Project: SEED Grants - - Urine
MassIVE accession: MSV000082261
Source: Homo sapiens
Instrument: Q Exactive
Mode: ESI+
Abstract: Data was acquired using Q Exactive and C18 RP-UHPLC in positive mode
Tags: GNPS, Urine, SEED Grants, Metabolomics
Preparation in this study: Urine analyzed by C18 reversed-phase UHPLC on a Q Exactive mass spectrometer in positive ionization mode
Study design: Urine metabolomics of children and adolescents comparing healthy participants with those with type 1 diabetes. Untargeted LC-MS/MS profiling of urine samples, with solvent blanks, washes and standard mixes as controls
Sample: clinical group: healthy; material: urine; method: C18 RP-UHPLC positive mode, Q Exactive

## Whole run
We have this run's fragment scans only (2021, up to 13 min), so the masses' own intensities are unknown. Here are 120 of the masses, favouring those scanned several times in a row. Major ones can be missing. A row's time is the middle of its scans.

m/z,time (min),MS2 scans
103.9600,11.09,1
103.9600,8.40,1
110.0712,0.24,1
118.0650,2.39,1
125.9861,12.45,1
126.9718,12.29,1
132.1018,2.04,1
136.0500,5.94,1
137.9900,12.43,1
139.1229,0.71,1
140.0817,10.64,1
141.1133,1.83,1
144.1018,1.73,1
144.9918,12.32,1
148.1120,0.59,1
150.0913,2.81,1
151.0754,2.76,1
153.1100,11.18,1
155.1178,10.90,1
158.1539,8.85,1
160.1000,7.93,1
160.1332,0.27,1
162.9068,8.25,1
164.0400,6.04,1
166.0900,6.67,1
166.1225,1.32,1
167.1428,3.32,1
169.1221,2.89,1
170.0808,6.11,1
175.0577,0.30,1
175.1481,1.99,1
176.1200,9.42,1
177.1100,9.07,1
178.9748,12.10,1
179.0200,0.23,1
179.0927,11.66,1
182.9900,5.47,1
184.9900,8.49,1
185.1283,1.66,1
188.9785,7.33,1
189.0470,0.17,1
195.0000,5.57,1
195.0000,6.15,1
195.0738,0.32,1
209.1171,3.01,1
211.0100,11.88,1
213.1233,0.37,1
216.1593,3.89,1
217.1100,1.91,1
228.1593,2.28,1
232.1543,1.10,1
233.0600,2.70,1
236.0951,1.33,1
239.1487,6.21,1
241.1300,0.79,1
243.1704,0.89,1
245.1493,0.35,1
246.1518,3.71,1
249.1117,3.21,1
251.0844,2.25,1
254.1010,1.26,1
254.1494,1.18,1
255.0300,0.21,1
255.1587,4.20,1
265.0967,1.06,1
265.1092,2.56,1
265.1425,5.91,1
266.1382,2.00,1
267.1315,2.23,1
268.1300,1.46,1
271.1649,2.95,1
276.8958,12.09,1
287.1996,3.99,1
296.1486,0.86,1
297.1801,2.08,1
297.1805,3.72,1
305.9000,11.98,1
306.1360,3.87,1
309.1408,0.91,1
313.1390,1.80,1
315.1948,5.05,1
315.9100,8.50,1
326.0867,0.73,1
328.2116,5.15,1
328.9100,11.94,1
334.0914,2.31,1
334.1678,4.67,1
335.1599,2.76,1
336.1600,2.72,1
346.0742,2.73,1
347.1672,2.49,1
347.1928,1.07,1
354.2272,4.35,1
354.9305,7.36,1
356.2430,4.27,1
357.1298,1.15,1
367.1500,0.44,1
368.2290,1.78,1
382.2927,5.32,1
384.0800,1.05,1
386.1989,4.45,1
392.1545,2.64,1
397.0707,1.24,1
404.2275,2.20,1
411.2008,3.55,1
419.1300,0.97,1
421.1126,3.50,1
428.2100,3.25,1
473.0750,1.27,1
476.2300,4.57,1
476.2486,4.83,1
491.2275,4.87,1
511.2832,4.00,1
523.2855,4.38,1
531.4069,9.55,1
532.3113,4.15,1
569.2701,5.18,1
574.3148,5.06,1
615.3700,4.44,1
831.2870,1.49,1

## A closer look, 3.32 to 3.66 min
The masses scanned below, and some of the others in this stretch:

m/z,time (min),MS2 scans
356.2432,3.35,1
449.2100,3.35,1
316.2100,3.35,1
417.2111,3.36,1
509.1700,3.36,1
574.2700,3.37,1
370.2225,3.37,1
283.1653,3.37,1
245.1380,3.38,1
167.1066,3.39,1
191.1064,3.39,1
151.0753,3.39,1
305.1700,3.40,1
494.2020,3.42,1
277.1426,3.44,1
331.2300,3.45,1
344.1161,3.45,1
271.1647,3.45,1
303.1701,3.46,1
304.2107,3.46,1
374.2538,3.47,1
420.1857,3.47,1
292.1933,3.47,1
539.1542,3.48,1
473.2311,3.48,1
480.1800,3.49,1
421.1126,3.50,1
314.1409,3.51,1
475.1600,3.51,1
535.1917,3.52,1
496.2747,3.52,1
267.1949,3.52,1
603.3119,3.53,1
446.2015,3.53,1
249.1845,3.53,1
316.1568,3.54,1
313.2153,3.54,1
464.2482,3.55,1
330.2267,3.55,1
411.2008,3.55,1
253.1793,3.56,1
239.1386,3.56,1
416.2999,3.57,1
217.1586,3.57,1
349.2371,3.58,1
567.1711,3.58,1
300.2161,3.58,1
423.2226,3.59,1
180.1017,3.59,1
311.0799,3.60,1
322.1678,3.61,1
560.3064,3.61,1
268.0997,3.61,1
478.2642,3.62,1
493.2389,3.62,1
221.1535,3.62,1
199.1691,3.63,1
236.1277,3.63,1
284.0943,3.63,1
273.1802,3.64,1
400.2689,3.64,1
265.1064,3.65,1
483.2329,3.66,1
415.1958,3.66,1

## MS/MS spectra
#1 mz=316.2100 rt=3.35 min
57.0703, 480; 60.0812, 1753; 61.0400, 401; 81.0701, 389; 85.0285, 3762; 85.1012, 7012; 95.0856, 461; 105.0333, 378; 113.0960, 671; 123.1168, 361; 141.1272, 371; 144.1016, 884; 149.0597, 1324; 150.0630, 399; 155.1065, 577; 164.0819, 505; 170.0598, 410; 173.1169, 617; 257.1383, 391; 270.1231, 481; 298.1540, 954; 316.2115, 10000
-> [M+H]+ of CAR 9:1;O, C16H29NO5 (rule-based lipid annotation). The places of the oxygens and of any double bond are not determined.
Peak formulas, by exact mass: 57.0703 C4H9+ | 60.0812 C3H10N+ | 81.0701 C6H9+ | 85.0285 C4H5O2+ | 85.1012 C6H13+ | 95.0856 C7H11+ | 105.0333 C7H5O+ | 113.0960 C7H13O+ | 123.1168 C9H15+ | 141.1272 C9H17O+ | 144.1016 C7H14NO2+ | 149.0597 C9H9O2+ | 155.1065 C9H15O2+ | 173.1169 C9H17O3+ | 257.1383 C13H21O5+ | 316.2115 C16H30NO5+ precursor

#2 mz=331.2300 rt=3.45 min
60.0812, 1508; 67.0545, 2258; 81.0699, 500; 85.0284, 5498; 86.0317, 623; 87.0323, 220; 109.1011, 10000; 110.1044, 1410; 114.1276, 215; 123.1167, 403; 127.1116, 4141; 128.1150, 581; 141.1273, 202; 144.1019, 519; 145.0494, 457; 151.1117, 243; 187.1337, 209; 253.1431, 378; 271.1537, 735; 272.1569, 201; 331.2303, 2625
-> A weak lead: CAR 10:1;O, C17H31NO5, [M+H]+. What was isolated is the M+1 isotope of that ion.

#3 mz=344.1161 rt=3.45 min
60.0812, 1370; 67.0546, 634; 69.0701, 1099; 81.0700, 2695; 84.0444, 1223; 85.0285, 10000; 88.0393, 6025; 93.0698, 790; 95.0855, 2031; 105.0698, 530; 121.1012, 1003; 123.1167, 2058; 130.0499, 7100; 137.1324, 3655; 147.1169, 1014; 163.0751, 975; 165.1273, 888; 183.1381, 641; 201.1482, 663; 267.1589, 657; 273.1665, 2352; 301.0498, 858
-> Tentative composition C15H22NO6S+. This ion alone may not settle the call.
Peak formulas, by exact mass: 60.0812 C3H10N+ | 67.0546 C5H7+ | 69.0701 C5H9+ | 81.0700 C6H9+ | 84.0444 C4H6NO+ | 85.0285 C4H5O2+ | 88.0393 C3H6NO2+ | 93.0698 C7H9+ | 95.0855 C7H11+ | 105.0698 C8H9+ | 121.1012 C9H13+ | 123.1167 C9H15+ | 130.0499 C5H8NO3+ | 137.1324 C10H17+ | 147.1169 C11H15+ | 163.0751 C10H11O2+ | 165.1273 C11H17O+ | 183.1381 C11H19O2+

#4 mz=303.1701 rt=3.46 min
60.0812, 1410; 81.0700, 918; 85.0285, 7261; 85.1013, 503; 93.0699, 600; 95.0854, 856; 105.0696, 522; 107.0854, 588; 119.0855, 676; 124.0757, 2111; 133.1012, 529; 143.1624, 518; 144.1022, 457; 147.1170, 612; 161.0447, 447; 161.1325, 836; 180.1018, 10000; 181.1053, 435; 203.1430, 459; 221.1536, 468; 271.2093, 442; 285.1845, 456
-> Tentative composition C17H23N2O3+. This spectrum alone may not be enough to confirm it.
Structure candidates for C17H22N2O3 [M+H]+, most likely first: CCC1=C(C)C(=O)NC1=Cc1[nH]c(C)c(CCC(=O)O)c1C (9%) | C=CC1=C(C)C(Cc2[nH]cc(CCC(=O)OC)c2C)NC1=O (3%) | not listed (88%)
Peak formulas, by exact mass: 60.0812 C3H10N+ | 81.0700 C6H9+ | 85.0285 C4H5O2+ | 85.1013 C6H13+ | 93.0699 C7H9+ | 95.0854 C7H11+ | 105.0696 C8H9+ | 107.0854 C8H11+ | 119.0855 C9H11+ | 124.0757 C7H10NO+ | 133.1012 C10H13+ | 144.1022 C7H14NO2+ | 147.1170 C11H15+ | 161.1325 C12H17+ | 180.1018 C10H14NO2+ | 203.1430 C14H19O+ | 221.1536 C14H21O2+

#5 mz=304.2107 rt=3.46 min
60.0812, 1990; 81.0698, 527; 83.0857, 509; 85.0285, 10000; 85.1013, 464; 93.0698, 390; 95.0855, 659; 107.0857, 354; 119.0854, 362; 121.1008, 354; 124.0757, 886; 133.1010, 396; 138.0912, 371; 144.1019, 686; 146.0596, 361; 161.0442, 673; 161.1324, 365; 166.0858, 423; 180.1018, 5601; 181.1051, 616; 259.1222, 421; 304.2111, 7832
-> Level 3: CAR 8:0;O | C15H29NO5 | [M+H]+. Only the carbons, unsaturation and extra oxygens of the chain are known.
Peak formulas, by exact mass: 60.0812 C3H10N+ | 81.0698 C6H9+ | 83.0857 C6H11+ | 85.0285 C4H5O2+ | 85.1013 C6H13+ | 95.0855 C7H11+ | 124.0757 C7H10NO+ | 144.1019 C7H14NO2+ | 161.0442 C6H9O5+ | 166.0858 C9H12NO2+ | 304.2111 C15H30NO5+ precursor

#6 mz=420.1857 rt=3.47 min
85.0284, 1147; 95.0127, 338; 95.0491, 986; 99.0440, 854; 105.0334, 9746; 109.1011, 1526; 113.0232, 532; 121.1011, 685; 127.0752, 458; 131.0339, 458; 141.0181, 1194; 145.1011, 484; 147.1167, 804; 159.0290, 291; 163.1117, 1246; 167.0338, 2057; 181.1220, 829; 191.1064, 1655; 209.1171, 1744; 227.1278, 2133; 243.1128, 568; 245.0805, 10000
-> C18H30NO10+; most likely C18H26O10 as [M+NH4]+. No structure assigned. A better scan would help confirm this.
Peak formulas, by exact mass: 85.0284 C4H5O2+ | 95.0491 C6H7O+ | 99.0440 C5H7O2+ | 105.0334 C7H5O+ | 109.1011 C8H13+ | 113.0232 C5H5O3+ | 121.1011 C9H13+ | 127.0752 C7H11O2+ | 131.0339 C5H7O4+ | 141.0181 C6H5O4+ | 145.1011 C11H13+ | 147.1167 C11H15+ | 163.1117 C11H15O+ | 167.0338 C8H7O4+ | 181.1220 C11H17O2+ | 191.1064 C12H15O2+ | 209.1171 C12H17O3+ | 227.1278 C12H19O4+

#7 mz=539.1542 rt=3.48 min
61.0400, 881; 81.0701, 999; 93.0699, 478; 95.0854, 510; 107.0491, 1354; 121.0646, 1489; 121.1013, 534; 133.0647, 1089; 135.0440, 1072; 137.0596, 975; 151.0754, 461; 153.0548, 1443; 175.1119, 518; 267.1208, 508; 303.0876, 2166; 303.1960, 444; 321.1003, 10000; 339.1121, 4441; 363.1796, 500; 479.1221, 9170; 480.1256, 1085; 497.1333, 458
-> Fragments with one fitting formula: 153.0548 C8H9O3+, 121.1013 C9H13+, 107.0491 C7H7O+, 95.0854 C7H11+, 81.0701 C6H9+.

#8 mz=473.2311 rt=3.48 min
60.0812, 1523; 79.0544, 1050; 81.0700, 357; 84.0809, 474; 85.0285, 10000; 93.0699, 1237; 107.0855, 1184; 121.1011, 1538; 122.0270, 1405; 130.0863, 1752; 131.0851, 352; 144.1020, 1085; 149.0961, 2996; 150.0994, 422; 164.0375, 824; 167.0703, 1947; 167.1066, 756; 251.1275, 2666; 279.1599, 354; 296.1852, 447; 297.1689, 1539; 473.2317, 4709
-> Tentative composition C22H37N2O7S+.
Structure candidates for C22H36N2O7S [M+H]+, most likely first: CCC=CCC=CC(CC(=O)OC(CC(=O)[O-])C[N+](C)(C)C)SCC(NC(C)=O)C(=O)O (in silico) (13%) | not listed (87%)
Peak formulas, by exact mass: 60.0812 C3H10N+ | 79.0544 C6H7+ | 84.0809 C5H10N+ | 85.0285 C4H5O2+ | 93.0699 C7H9+ | 107.0855 C8H11+ | 121.1011 C9H13+ | 122.0270 C3H8NO2S+ | 130.0863 C6H12NO2+ | 144.1020 C7H14NO2+ | 149.0961 C10H13O+ | 164.0375 C5H10NO3S+ | 167.0703 C9H11O3+ | 167.1066 C10H15O2+ | 251.1275 C14H19O4+ | 296.1852 C16H26NO4+ | 297.1689 C16H25O5+ | 473.2317 C22H37N2O7S+ precursor

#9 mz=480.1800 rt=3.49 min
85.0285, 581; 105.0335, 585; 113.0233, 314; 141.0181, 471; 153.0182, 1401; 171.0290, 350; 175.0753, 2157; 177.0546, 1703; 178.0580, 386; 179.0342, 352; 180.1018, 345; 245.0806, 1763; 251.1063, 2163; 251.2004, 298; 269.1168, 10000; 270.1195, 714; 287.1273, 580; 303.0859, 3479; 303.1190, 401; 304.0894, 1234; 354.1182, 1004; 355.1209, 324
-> Ranked ion formulas (unconfirmed): C18H30N3O12+ 0.08. Fragments with one fitting formula: 85.0285 C4H5O2+.

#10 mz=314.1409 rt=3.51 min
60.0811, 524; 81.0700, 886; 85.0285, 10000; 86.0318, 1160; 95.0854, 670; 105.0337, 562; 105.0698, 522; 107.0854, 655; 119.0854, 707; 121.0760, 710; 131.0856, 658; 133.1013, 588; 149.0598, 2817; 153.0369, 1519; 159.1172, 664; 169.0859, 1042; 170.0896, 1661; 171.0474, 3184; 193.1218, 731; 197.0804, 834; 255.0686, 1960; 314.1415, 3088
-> Tentative composition C15H24NO4S+. A better scan would help confirm this.
Peak formulas, by exact mass: 60.0811 C3H10N+ | 81.0700 C6H9+ | 85.0285 C4H5O2+ | 95.0854 C7H11+ | 105.0337 C7H5O+ | 105.0698 C8H9+ | 107.0854 C8H11+ | 119.0854 C9H11+ | 131.0856 C10H11+ | 133.1013 C10H13+ | 149.0598 C9H9O2+ | 153.0369 C8H9OS+ | 159.1172 C12H15+ | 169.0859 C9H13O3+ | 171.0474 C8H11O2S+ | 193.1218 C12H17O2+ | 197.0804 C10H13O4+ | 255.0686 C12H15O4S+ | 314.1415 C15H24NO4S+ precursor

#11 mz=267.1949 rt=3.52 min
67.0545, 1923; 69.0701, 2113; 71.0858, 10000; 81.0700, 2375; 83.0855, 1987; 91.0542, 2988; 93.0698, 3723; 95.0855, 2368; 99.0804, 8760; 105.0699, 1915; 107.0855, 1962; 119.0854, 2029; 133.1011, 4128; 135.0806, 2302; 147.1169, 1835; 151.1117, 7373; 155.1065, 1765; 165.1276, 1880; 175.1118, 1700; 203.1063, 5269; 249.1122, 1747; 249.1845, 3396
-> A weak lead: FA 16:3;O, C16H26O3, [M+H]+.
Peak formulas, by exact mass: 67.0545 C5H7+ | 69.0701 C5H9+ | 71.0858 C5H11+ | 81.0700 C6H9+ | 83.0855 C6H11+ | 91.0542 C7H7+ | 93.0698 C7H9+ | 95.0855 C7H11+ | 99.0804 C6H11O+ | 105.0699 C8H9+ | 107.0855 C8H11+ | 119.0854 C9H11+ | 133.1011 C10H13+ | 135.0806 C9H11O+ | 147.1169 C11H15+ | 151.1117 C10H15O+ | 155.1065 C9H15O2+ | 165.1276 C11H17O+ | 249.1845 C16H25O2+

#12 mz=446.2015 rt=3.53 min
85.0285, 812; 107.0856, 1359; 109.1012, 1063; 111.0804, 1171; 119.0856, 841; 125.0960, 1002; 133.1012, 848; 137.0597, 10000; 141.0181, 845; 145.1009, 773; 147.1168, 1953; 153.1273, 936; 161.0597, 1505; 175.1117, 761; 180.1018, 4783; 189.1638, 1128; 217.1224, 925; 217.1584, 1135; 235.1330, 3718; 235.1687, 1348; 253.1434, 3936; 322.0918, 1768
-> Tentative composition C20H32NO10+.
Peak formulas, by exact mass: 85.0285 C4H5O2+ | 107.0856 C8H11+ | 109.1012 C8H13+ | 111.0804 C7H11O+ | 119.0856 C9H11+ | 125.0960 C8H13O+ | 133.1012 C10H13+ | 137.0597 C8H9O2+ | 141.0181 C6H5O4+ | 145.1009 C11H13+ | 147.1168 C11H15+ | 153.1273 C10H17O+ | 161.0597 C10H9O2+ | 175.1117 C12H15O+ | 180.1018 C10H14NO2+ | 189.1638 C14H21+ | 217.1224 C14H17O2+ | 217.1584 C15H21O+ | 235.1330 C14H19O3+ | 235.1687 C15H23O2+ | 253.1434 C14H21O4+

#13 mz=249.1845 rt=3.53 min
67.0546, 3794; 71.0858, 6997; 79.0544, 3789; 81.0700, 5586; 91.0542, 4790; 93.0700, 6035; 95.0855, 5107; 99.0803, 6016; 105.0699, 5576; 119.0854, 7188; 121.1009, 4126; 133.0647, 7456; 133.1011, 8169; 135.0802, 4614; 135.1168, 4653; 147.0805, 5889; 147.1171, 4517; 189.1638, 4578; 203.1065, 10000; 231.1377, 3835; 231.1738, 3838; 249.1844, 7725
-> Elutes with scan 11, and together they fit one molecule, C16H26O3, as [M+H]+ there and [M+H-H2O]+ here. The ion is then C16H25O2+.
Peak formulas, by exact mass: 67.0546 C5H7+ | 71.0858 C5H11+ | 79.0544 C6H7+ | 81.0700 C6H9+ | 91.0542 C7H7+ | 93.0700 C7H9+ | 95.0855 C7H11+ | 99.0803 C6H11O+ | 105.0699 C8H9+ | 119.0854 C9H11+ | 121.1009 C9H13+ | 133.0647 C9H9O+ | 133.1011 C10H13+ | 135.0802 C9H11O+ | 135.1168 C10H15+ | 147.0805 C10H11O+ | 147.1171 C11H15+ | 189.1638 C14H21+ | 231.1738 C16H23O+ | 249.1844 C16H25O2+ precursor

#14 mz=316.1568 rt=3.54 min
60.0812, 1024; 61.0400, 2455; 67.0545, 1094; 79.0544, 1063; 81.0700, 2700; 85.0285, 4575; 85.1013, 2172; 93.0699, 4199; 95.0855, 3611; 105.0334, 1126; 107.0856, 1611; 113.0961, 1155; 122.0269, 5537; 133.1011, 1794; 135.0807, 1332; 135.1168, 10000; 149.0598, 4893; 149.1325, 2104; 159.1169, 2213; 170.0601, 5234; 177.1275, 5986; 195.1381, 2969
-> Ranked ion formulas (unconfirmed): C15H26NO4S+ 0.77. If right, neutral C15H25NO4S, [M+H]+. If C15H26NO4S+: assigned product ions: 195.1381 C12H19O2+, 177.1275 C12H17O+, 170.0601 C11H8NO+, 159.1169 C12H15+, 149.1325 C11H17+, 149.0598 C9H9O2+, 135.1168 C10H15+, 135.0807 C9H11O+, 133.1011 C10H13+, 122.0269 C3H8NO2S+, 113.0961 C7H13O+, 107.0856 C8H11+, 105.0334 C7H5O+, 95.0855 C7H11+, 93.0699 C7H9+, 85.1013 C6H13+, 85.0285 C4H5O2+, 81.0700 C6H9+, 79.0544 C6H7+, 67.0545 C5H7+, 60.0812 C3H10N+.

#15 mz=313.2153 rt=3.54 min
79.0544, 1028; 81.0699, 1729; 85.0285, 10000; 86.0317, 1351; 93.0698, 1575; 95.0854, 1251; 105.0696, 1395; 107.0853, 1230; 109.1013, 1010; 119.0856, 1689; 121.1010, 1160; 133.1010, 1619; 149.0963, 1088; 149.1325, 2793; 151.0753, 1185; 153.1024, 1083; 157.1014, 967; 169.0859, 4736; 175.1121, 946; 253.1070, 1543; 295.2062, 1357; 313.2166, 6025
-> Tentative composition C21H29O2+.
Peak formulas, by exact mass: 79.0544 C6H7+ | 81.0699 C6H9+ | 85.0285 C4H5O2+ | 93.0698 C7H9+ | 95.0854 C7H11+ | 105.0696 C8H9+ | 107.0853 C8H11+ | 109.1013 C8H13+ | 119.0856 C9H11+ | 121.1010 C9H13+ | 133.1010 C10H13+ | 149.0963 C10H13O+ | 149.1325 C11H17+ | 151.0753 C9H11O2+ | 157.1014 C12H13+ | 175.1121 C12H15O+ | 295.2062 C21H27O+ | 313.2166 C21H29O2+ precursor

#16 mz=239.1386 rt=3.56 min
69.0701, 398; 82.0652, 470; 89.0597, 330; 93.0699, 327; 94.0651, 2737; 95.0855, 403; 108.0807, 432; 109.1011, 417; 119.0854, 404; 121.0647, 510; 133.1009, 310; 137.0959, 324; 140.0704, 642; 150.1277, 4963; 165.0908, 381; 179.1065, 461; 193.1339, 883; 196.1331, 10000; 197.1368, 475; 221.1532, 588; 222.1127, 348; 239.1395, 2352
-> Tentative composition C12H19N2O3+. This spectrum alone may not be enough to confirm it.
Peak formulas, by exact mass: 82.0652 C5H8N+ | 94.0651 C6H8N+ | 95.0855 C7H11+ | 108.0807 C7H10N+ | 109.1011 C8H13+ | 119.0854 C9H11+ | 121.0647 C8H9O+ | 140.0704 C7H10NO2+ | 150.1277 C10H16N+ | 179.1065 C11H15O2+ | 193.1339 C11H17N2O+ | 196.1331 C11H18NO2+ | 239.1395 C12H19N2O3+ precursor

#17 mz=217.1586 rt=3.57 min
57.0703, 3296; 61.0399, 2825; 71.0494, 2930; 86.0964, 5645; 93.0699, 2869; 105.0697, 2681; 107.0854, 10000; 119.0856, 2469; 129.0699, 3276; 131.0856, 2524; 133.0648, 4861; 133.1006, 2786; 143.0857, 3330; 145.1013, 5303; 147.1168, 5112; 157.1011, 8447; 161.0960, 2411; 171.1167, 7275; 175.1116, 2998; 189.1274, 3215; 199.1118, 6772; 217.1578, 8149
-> Mass differences fit C2H4 to 189.1274, C3H6 to 175.1116, C2H6O to 171.1167, C4H8 to 161.0960. Fragments with one fitting formula: 171.1167 C13H15+, 157.1011 C12H13+, 147.1168 C11H15+, 145.1013 C11H13+, 143.0857 C11H11+, 133.1006 C10H13+, 131.0856 C10H11+, 129.0699 C10H9+, 119.0856 C9H11+, 107.0854 C8H11+, 105.0697 C8H9+, 93.0699 C7H9+, 71.0494 C4H7O+, 57.0703 C4H9+.

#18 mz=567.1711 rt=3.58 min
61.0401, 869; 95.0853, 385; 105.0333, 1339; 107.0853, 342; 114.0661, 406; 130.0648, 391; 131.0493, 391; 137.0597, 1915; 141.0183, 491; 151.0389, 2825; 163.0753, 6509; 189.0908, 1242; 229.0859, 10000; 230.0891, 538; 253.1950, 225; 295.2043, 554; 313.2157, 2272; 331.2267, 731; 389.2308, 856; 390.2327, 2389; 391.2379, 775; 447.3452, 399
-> Tentative composition C26H31O14+.
Peak formulas, by exact mass: 105.0333 C7H5O+ | 137.0597 C8H9O2+ | 141.0183 C6H5O4+ | 151.0389 C8H7O3+ | 163.0753 C10H11O2+ | 189.0908 C12H13O2+ | 229.0859 C14H13O3+ | 295.2043 C21H27O+

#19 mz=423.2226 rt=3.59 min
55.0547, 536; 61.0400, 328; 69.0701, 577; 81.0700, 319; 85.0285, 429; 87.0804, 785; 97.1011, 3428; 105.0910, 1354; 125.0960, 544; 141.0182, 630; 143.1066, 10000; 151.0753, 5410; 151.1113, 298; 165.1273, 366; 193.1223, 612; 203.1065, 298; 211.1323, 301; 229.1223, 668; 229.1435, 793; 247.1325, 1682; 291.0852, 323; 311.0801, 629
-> Fragments with one fitting formula: 143.1066 C8H15O2+, 125.0960 C8H13O+, 105.0910 C5H13O2+, 97.1011 C7H13+, 87.0804 C5H11O+, 69.0701 C5H9+, 55.0547 C4H7+.

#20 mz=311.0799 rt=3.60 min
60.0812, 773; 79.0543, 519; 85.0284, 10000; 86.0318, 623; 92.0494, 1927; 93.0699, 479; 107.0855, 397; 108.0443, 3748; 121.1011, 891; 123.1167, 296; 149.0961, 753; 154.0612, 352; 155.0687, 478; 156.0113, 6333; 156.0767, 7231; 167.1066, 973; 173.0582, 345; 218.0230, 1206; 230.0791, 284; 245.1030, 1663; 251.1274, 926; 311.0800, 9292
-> Tentatively Sulfadimethoxine, COc1cc(NS(=O)(=O)c2ccc(N)cc2)nc(OC)n1 (C12H14N4O4S, [M+H]+). Class: Benzene and substituted derivatives.
Structure candidates for C12H14N4O4S [M+H]+, most likely first: Sulfadimethoxine, COc1cc(NS(=O)(=O)c2ccc(N)cc2)nc(OC)n1 (59%) | sulphamoprine, COc1cc(OC)nc(NS(=O)(=O)c2ccc(N)cc2)n1 (15%) | Sulfadoxine, COc1ncnc(NS(=O)(=O)c2ccc(N)cc2)c1OC (10%) | not listed (16%)
Peak formulas, by exact mass: 60.0812 C3H10N+ | 79.0543 C6H7+ | 85.0284 C4H5O2+ | 92.0494 C6H6N+ | 93.0699 C7H9+ | 108.0443 C6H6NO+ | 121.1011 C9H13+ | 149.0961 C10H13O+ | 156.0113 C6H6NO2S+ | 156.0767 C6H10N3O2+ | 167.1066 C10H15O2+ | 218.0230 C6H8N3O4S+ | 245.1030 C12H13N4O2+ | 311.0800 C12H15N4O4S+ precursor

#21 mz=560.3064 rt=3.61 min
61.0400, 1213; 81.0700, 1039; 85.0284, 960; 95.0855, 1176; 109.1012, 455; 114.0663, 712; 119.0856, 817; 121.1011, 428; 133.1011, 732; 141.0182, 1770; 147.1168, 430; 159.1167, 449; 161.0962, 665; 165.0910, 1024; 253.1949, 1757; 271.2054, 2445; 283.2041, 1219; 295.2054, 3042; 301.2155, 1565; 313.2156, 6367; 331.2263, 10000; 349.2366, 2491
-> C27H46NO11+; most likely C27H42O11 as [M+NH4]+. No structure assigned.
Structure candidates for C27H42O11 [M+NH4]+, most likely first: CC12CCC(OC3OC(C(=O)O)C(O)C(O)C3O)CC1CCC1C2C(O)CC2(C)C1CCC2(O)C(=O)CO (12%) | Cortolone-3-glucuronide, CC12CC(OC3OC(C(=O)O)C(O)C(O)C3O)CCC1CCC1C2C(=O)CC2(C)C1CCC2(O)C(O)CO (9%) | not listed (79%)
Peak formulas, by exact mass: 81.0700 C6H9+ | 85.0284 C4H5O2+ | 95.0855 C7H11+ | 109.1012 C8H13+ | 119.0856 C9H11+ | 121.1011 C9H13+ | 133.1011 C10H13+ | 141.0182 C6H5O4+ | 147.1168 C11H15+ | 159.1167 C12H15+ | 161.0962 C11H13O+ | 165.0910 C10H13O2+ | 253.1949 C19H25+ | 271.2054 C19H27O+ | 295.2054 C21H27O+ | 301.2155 C20H29O2+ | 331.2263 C21H31O3+ | 349.2366 C21H33O4+

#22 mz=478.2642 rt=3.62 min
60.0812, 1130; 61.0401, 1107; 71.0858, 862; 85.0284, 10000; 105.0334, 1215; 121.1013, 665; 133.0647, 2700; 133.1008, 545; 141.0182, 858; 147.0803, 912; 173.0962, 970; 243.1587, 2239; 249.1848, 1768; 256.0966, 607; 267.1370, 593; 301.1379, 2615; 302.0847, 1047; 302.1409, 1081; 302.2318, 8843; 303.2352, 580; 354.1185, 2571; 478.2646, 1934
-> Tentative composition C22H40NO10+. A better scan would help confirm this.
Peak formulas, by exact mass: 71.0858 C5H11+ | 85.0284 C4H5O2+ | 105.0334 C7H5O+ | 121.1013 C9H13+ | 133.0647 C9H9O+ | 133.1008 C10H13+ | 141.0182 C6H5O4+ | 147.0803 C10H11O+ | 173.0962 C12H13O+ | 243.1587 C13H23O4+ | 249.1848 C16H25O2+ | 256.0966 C15H14NO3+ | 302.2318 C16H32NO4+ | 478.2646 C22H40NO10+ precursor

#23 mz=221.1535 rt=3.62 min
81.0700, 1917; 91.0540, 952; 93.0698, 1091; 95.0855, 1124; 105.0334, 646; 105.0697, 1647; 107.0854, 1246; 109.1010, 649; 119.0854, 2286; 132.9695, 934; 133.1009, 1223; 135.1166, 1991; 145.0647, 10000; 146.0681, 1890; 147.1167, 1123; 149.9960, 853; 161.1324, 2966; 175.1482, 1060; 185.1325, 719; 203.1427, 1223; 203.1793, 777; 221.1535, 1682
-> C14H21O2+; most likely C14H20O2 as [M+H]+. No structure assigned.
Peak formulas, by exact mass: 81.0700 C6H9+ | 91.0540 C7H7+ | 93.0698 C7H9+ | 95.0855 C7H11+ | 105.0334 C7H5O+ | 105.0697 C8H9+ | 107.0854 C8H11+ | 109.1010 C8H13+ | 119.0854 C9H11+ | 133.1009 C10H13+ | 135.1166 C10H15+ | 147.1167 C11H15+ | 161.1324 C12H17+ | 175.1482 C13H19+ | 185.1325 C14H17+ | 203.1427 C14H19O+ | 221.1535 C14H21O2+ precursor

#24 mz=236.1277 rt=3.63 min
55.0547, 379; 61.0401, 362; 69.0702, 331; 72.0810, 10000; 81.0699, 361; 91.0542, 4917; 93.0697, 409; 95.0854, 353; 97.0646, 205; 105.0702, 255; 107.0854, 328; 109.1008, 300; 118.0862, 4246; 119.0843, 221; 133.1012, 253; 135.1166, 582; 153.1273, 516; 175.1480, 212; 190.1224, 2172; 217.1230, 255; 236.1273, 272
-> [M+H]+ of C13H17NO3, probably phenylacetylvaline, CC(C)C(NC(=O)Cc1ccccc1)C(=O)O. Class: Carboxylic acids and derivatives.
Structure candidates for C13H17NO3 [M+H]+, most likely first: phenylacetylvaline, CC(C)C(NC(=O)Cc1ccccc1)C(=O)O (71%) | not listed (29%)
Peak formulas, by exact mass: 72.0810 C4H10N+ valine immonium | 91.0542 C7H7+ benzyl/tropylium | 93.0697 C7H9+ (*Cc1ccccc1) | 118.0862 C5H12NO2+ (*NC(C(=O)O)C(C)C) | 135.1166 C10H15+ | 153.1273 C10H17O+ | 190.1224 C12H16NO+ | 236.1273 C13H18NO3+ precursor

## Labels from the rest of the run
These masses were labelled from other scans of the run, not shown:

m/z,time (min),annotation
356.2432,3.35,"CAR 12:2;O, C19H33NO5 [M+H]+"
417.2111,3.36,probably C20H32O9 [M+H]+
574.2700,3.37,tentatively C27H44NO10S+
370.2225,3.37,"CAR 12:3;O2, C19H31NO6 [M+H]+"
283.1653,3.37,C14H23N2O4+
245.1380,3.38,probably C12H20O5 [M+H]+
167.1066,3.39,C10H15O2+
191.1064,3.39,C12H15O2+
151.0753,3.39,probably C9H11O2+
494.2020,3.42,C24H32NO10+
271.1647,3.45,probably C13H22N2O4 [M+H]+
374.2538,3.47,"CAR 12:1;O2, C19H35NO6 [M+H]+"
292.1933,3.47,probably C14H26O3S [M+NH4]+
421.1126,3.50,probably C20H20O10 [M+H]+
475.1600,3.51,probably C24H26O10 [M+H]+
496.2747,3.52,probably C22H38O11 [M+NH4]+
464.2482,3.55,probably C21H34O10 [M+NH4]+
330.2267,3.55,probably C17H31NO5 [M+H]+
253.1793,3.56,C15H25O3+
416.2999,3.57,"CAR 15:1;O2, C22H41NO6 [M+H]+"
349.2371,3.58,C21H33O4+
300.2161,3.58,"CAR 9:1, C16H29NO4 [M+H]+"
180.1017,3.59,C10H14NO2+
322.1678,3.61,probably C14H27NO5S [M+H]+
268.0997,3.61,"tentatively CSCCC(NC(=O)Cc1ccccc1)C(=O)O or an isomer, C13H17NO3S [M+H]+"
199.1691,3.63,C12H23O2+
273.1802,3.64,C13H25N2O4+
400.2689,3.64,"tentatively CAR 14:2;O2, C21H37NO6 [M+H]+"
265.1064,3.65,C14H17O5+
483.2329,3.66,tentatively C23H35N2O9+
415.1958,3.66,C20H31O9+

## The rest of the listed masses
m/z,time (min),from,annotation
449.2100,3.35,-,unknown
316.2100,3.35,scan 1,"CAR 9:1;O, C16H29NO5 [M+H]+"
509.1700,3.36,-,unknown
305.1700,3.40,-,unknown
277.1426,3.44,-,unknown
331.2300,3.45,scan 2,perhaps an isotope peak of C17H32NO5+
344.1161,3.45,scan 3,tentatively C15H22NO6S+
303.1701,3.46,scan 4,tentatively C17H23N2O3+
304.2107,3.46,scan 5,"CAR 8:0;O, C15H29NO5 [M+H]+"
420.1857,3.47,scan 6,probably C18H26O10 [M+NH4]+
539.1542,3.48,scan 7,unknown
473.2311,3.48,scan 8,tentatively C22H37N2O7S+
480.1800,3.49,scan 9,unknown
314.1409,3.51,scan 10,tentatively C15H24NO4S+
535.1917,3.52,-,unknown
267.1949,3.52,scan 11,"tentatively FA 16:3;O, C16H26O3 [M+H]+"
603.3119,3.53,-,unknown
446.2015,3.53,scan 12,tentatively C20H32NO10+
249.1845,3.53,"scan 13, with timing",probably [M+H-H2O]+ of the molecule that gives 267.1949 (tentatively FA 16:3;O)
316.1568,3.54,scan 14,unknown
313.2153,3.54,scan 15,tentatively C21H29O2+
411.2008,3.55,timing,probably [M+H-2H2O]+ of the molecule that gives 464.2482 (C21H34O10)
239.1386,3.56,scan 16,tentatively C12H19N2O3+
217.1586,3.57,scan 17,unknown
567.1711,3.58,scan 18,tentatively C26H31O14+
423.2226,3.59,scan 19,unknown
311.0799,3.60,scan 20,"tentatively Sulfadimethoxine, C12H14N4O4S [M+H]+, often an added standard"
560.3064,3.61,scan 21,probably C27H42O11 [M+NH4]+
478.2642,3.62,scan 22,tentatively C22H40NO10+
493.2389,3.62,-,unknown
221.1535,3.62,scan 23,probably C14H20O2 [M+H]+
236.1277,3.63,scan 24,"likely phenylacetylvaline, C13H17NO3 [M+H]+"
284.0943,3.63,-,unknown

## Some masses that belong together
- At 3.52 min, 2 masses probably come from one molecule, tentatively FA 16:3;O (C16H26O3): 267.1949 [M+H]+ and 249.1845 [M+H-H2O]+.
- At 3.55 min, 2 masses probably come from one molecule, C21H34O10: 464.2482 [M+NH4]+ and 411.2008 [M+H-2H2O]+.